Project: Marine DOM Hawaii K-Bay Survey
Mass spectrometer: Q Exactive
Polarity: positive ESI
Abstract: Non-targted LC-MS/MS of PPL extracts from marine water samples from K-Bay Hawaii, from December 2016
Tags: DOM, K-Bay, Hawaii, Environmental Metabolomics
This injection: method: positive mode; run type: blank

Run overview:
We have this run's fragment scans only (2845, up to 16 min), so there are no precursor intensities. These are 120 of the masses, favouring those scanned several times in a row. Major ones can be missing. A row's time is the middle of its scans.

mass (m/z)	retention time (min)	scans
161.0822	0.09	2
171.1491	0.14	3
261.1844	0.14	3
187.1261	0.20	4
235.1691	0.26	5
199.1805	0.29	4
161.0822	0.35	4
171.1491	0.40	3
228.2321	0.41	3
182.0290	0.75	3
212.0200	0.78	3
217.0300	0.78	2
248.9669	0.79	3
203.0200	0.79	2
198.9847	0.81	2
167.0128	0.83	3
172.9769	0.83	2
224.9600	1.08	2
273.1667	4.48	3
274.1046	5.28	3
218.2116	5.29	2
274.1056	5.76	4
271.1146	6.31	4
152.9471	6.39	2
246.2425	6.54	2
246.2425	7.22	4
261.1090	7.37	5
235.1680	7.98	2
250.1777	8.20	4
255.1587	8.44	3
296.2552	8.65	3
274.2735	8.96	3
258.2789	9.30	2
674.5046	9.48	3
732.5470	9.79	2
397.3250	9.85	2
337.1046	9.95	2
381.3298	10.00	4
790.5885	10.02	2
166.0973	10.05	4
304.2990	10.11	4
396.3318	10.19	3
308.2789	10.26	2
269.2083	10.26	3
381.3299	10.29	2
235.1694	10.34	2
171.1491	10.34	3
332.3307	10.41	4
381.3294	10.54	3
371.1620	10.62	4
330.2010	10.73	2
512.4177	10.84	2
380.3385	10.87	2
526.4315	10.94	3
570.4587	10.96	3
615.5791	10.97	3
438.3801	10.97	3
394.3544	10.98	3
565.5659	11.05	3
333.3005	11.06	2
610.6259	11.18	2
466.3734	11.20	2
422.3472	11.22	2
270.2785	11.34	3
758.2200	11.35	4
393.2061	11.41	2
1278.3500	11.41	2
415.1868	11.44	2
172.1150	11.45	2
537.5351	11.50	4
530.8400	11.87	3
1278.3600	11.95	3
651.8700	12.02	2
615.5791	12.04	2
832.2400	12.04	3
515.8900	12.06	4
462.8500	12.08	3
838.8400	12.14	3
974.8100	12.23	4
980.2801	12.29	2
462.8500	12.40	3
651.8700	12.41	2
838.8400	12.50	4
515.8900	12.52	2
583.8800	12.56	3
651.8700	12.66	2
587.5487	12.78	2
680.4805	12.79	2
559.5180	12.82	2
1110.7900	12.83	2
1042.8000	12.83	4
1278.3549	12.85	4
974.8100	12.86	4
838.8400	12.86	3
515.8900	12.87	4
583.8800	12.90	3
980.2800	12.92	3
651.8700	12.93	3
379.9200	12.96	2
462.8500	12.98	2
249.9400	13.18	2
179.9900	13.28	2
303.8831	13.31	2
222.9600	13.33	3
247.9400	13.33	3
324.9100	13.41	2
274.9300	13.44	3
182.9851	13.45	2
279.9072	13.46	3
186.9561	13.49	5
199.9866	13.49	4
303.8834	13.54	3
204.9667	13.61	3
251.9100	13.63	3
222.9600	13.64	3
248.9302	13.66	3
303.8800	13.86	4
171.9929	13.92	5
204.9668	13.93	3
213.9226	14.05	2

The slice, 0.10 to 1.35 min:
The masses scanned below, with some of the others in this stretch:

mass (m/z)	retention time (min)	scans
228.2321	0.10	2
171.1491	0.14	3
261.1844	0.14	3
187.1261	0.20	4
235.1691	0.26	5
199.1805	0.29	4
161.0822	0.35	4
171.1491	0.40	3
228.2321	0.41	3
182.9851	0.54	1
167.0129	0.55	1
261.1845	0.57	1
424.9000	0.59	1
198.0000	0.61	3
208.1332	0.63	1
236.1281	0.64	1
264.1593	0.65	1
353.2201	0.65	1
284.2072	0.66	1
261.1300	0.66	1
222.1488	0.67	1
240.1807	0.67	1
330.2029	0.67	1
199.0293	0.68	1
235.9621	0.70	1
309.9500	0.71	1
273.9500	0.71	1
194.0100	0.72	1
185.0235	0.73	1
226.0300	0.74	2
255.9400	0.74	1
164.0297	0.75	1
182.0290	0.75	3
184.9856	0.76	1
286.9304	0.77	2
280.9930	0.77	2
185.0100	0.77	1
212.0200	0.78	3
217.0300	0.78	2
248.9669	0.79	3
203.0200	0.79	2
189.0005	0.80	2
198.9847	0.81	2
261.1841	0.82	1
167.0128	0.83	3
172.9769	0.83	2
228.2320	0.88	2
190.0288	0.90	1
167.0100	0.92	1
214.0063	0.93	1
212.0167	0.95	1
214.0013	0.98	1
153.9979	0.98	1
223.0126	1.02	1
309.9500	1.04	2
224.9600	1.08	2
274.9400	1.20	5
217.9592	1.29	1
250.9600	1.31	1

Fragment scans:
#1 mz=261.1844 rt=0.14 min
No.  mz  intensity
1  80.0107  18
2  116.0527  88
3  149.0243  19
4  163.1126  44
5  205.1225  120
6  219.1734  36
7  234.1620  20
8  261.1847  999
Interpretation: Tentative composition C17H25O2+. Confidence 0.70.
Fragment ions:
  163.1126: C11H15O+ loss of C6H10O
  205.1225: C13H17O2+ loss of C4H8
  219.1734: C15H23O+ loss of C2H2O
  234.1620: C15H22O2+•
  261.1847: precursor

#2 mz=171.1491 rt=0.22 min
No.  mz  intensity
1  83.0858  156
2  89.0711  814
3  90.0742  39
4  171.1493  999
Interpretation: Likely formula C9H18N2O ([M+H]+, ion C9H19N2O+). Confidence 0.88.
Fragment ions:
  83.0858: C6H11+ loss of C3H8N2O
  89.0711: C3H9N2O+ loss of C6H10
  171.1493: precursor
Structure candidates for C9H18N2O [M+H]+, most likely first:
  3-Cyclohexyl-1,1-dimethylurea, CN(C)C(=O)NC1CCCCC1 0.24
  1-Cyclohexyl-3-ethylurea, CCNC(=O)NC1CCCCC1 0.05
  other 0.71

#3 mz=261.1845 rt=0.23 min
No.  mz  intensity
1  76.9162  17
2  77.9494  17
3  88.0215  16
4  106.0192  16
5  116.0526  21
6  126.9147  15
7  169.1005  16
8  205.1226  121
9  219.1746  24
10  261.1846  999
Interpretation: Tentative composition C17H25O2+. Confidence 0.73.
Fragment ions:
  205.1226: C13H17O2+ loss of C4H8
  219.1746: C15H23O+ loss of C2H2O
  261.1846: precursor

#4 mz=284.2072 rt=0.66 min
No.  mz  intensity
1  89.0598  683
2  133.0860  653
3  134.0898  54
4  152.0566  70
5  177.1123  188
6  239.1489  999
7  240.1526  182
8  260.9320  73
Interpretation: [M+NH4]+ of C12H26O6; best candidate, uncertain: 3,6,9,12,15-Pentaoxaheptadecan-1-ol, CCOCCOCCOCCOCCOCCO. Confidence 0.54.
Fragment ions:
  89.0598: C4H9O2+
  133.0860: C6H13O3+
  239.1489: C10H23O6+ loss of C2H7N
Structure candidates for C12H26O6 [M+NH4]+, most likely first:
  3,6,9,12,15-Pentaoxaheptadecan-1-ol, CCOCCOCCOCCOCCOCCO 0.54
  other 0.46

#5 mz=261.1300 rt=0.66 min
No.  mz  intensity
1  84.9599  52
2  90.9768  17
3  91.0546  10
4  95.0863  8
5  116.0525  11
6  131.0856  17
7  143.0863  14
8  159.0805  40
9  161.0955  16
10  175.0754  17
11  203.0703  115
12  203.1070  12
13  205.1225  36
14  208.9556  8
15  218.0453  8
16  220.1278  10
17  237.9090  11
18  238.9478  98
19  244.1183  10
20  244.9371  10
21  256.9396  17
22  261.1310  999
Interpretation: Ion formula C10H22NaO6+; adduct and structure open. Another ion of the same compound would help confirm this.

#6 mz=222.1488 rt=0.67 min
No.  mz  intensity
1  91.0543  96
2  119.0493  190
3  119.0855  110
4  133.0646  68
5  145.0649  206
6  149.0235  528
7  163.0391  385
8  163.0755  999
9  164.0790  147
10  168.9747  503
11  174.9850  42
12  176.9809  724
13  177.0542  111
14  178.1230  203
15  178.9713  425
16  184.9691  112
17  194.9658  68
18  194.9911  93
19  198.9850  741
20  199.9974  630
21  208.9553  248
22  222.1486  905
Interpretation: Tentative composition C13H20NO2+. Some main peaks are unassigned, so the spectrum may be mixed.

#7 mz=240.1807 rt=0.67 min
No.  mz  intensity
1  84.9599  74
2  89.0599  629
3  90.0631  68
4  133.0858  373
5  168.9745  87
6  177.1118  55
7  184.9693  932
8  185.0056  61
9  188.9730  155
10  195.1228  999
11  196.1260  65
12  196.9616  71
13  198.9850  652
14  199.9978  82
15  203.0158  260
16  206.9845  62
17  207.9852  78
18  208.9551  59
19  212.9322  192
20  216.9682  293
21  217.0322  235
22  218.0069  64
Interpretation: Ion formula C10H26NO5+; adduct and structure open. A better scan would help confirm this. Some main peaks are unassigned, so the spectrum may be mixed.

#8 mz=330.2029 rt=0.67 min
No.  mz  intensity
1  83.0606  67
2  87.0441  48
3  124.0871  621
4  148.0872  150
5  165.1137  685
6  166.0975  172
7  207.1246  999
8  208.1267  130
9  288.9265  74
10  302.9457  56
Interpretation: No annotation.

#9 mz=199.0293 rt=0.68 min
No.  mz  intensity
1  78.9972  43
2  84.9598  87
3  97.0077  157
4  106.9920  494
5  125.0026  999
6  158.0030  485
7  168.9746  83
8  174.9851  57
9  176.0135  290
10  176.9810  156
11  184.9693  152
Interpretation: Likely calcium adduct ion: CaC8H7N4+. A better scan would help confirm this. Confidence 0.70.

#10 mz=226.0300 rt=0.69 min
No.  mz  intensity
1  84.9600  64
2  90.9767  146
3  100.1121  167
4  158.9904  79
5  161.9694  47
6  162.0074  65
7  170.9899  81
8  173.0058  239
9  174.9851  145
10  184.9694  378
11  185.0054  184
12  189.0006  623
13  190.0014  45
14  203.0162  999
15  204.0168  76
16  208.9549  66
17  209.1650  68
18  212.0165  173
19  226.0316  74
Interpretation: Likely calcium adduct ion: CaC9H13NOCl+. Confidence 0.57.

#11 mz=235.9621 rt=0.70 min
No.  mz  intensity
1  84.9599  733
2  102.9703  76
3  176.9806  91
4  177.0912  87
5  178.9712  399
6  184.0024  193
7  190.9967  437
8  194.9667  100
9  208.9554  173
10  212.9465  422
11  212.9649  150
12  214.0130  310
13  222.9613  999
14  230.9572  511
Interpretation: Likely inorganic or metal-containing ion. Confidence 0.80.

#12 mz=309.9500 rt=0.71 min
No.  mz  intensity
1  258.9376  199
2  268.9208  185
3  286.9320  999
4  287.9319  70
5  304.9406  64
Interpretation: Likely inorganic or metal-containing ion. Confidence 0.80.

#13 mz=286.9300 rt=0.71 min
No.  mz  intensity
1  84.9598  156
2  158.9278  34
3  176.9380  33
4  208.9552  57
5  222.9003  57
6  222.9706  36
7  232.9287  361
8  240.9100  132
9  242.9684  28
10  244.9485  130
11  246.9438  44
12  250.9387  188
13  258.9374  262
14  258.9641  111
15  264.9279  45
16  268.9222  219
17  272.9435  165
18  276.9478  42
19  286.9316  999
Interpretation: Likely inorganic or metal-containing ion. Confidence 0.80.

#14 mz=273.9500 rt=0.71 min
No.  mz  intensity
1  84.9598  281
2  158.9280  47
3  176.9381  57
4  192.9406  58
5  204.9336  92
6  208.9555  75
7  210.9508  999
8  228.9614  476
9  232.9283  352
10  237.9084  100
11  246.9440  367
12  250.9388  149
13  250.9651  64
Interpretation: Likely inorganic or metal-containing ion. Confidence 0.80.

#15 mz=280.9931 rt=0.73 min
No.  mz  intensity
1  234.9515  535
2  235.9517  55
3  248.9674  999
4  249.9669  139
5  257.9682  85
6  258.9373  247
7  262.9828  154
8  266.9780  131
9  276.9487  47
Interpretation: Likely inorganic or metal-containing ion. Confidence 0.80.

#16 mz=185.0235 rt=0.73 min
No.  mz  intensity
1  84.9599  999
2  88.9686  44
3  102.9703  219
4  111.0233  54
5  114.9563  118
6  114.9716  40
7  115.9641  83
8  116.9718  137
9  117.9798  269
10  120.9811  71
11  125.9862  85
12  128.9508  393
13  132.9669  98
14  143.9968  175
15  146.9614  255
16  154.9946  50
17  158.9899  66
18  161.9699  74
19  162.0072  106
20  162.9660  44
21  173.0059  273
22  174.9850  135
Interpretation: Likely inorganic or metal-containing ion. Confidence 0.80.

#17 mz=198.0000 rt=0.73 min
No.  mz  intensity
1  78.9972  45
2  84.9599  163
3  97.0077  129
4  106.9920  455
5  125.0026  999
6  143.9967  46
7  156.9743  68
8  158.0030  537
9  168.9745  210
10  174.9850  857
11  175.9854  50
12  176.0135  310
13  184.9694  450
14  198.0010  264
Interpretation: Likely metal adduct ion. Confidence 0.62.

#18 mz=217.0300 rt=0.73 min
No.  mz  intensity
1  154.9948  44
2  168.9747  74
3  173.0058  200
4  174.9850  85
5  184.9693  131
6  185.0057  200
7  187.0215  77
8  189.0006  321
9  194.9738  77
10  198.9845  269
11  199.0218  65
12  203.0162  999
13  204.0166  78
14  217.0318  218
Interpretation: Likely iron adduct ion: FeC11H13O+. Confidence 0.91.

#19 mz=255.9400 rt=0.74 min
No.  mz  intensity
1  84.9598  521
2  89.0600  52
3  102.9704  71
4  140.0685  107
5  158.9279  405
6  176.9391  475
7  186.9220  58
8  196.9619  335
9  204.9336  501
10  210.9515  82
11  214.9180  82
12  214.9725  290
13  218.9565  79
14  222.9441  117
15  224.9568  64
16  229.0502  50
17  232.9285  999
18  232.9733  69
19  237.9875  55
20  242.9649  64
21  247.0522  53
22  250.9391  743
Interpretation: Likely inorganic or metal-containing ion. Confidence 0.80.

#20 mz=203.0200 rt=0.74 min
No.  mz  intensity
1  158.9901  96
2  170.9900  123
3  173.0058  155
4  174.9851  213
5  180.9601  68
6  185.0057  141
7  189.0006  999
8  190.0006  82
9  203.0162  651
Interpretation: Likely calcium adduct ion: CaC10H11S+. Confidence 0.84.

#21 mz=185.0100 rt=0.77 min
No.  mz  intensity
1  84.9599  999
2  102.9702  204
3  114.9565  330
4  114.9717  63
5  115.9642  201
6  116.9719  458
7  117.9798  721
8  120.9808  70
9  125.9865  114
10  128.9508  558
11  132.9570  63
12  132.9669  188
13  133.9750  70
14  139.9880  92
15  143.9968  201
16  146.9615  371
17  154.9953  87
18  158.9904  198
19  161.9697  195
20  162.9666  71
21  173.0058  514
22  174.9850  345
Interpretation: Likely inorganic or metal-containing ion. Confidence 0.80.

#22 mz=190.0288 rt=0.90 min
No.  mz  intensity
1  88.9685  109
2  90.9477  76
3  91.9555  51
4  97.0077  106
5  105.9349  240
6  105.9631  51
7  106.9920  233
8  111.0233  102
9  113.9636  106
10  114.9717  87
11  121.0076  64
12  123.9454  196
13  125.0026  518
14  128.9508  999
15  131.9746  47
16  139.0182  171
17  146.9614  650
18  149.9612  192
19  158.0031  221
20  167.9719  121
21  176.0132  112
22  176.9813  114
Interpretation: Likely inorganic or metal-containing ion. Confidence 0.80.

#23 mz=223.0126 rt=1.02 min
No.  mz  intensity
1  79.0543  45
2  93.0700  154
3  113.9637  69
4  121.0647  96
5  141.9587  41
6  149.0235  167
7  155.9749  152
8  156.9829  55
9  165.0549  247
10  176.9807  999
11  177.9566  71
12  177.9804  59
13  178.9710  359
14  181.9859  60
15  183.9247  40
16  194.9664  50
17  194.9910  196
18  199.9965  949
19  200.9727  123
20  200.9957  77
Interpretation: Likely metal adduct ion. Confidence 0.56.

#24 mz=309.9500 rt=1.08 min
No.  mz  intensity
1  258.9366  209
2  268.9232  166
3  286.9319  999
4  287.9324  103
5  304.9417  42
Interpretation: Likely inorganic or metal-containing ion. Confidence 0.80.

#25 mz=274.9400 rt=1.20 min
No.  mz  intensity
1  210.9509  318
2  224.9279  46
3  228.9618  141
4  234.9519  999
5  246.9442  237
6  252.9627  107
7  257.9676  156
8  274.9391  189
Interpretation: Likely inorganic or metal-containing ion. Confidence 0.80.

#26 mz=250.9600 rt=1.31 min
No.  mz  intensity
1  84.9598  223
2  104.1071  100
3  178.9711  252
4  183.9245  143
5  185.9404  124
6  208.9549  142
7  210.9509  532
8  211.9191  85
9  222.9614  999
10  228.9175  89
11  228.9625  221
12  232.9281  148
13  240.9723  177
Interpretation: Likely inorganic or metal-containing ion. Confidence 0.80.

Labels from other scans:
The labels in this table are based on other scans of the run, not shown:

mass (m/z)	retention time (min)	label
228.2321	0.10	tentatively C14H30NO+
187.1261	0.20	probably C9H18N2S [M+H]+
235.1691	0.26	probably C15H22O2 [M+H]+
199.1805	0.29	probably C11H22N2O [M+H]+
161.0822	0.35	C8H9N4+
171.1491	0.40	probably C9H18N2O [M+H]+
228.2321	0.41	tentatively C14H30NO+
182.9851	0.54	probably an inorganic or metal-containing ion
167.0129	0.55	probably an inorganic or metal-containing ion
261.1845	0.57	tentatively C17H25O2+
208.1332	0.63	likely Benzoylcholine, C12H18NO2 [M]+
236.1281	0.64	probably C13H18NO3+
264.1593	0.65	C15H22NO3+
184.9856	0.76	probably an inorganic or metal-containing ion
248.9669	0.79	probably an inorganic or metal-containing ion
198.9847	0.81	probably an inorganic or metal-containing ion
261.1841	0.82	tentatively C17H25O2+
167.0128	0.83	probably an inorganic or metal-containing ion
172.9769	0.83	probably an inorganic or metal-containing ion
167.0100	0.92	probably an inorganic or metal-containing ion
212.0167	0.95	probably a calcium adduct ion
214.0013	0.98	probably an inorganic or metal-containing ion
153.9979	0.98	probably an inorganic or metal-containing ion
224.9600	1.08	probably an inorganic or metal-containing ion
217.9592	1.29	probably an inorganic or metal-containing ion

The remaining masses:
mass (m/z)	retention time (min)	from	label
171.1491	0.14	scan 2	probably C9H18N2O [M+H]+
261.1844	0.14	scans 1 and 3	tentatively C17H25O2+
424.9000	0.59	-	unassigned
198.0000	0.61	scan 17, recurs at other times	probably a metal adduct ion (perhaps background, or a peak's tail)
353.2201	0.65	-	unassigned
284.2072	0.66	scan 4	tentatively 3,6,9,12,15-Pentaoxaheptadecan-1-ol, C12H26O6 [M+NH4]+, usually a lab contaminant
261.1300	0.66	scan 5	probably C10H22NaO6+
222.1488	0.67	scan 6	tentatively C13H20NO2+ (the spectrum may be mixed)
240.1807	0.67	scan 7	probably C10H26NO5+ (the spectrum may be mixed)
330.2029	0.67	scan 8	unassigned
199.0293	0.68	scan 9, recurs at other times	probably a calcium adduct ion (perhaps background, or a peak's tail)
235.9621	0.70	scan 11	probably an inorganic or metal-containing ion
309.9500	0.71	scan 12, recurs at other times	probably an inorganic or metal-containing ion (perhaps background, or a peak's tail)
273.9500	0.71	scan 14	probably an inorganic or metal-containing ion
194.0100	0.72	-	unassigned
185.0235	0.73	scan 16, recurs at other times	probably an inorganic or metal-containing ion (perhaps background, or a peak's tail)
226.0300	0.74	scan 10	probably a calcium adduct ion
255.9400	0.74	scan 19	probably an inorganic or metal-containing ion
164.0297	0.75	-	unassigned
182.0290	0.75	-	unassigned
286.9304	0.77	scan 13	probably an inorganic or metal-containing ion
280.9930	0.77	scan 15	probably an inorganic or metal-containing ion
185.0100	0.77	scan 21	probably an inorganic or metal-containing ion
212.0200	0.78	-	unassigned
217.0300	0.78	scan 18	probably an iron adduct ion
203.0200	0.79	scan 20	probably a calcium adduct ion
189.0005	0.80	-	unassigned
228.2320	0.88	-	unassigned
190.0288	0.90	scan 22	probably an inorganic or metal-containing ion
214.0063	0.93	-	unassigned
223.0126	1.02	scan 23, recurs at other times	probably a metal adduct ion (perhaps background, or a peak's tail)
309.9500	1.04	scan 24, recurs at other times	probably an inorganic or metal-containing ion (perhaps background, or a peak's tail)
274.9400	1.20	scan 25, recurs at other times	probably an inorganic or metal-containing ion (perhaps background, or a peak's tail)
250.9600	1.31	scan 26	probably an inorganic or metal-containing ion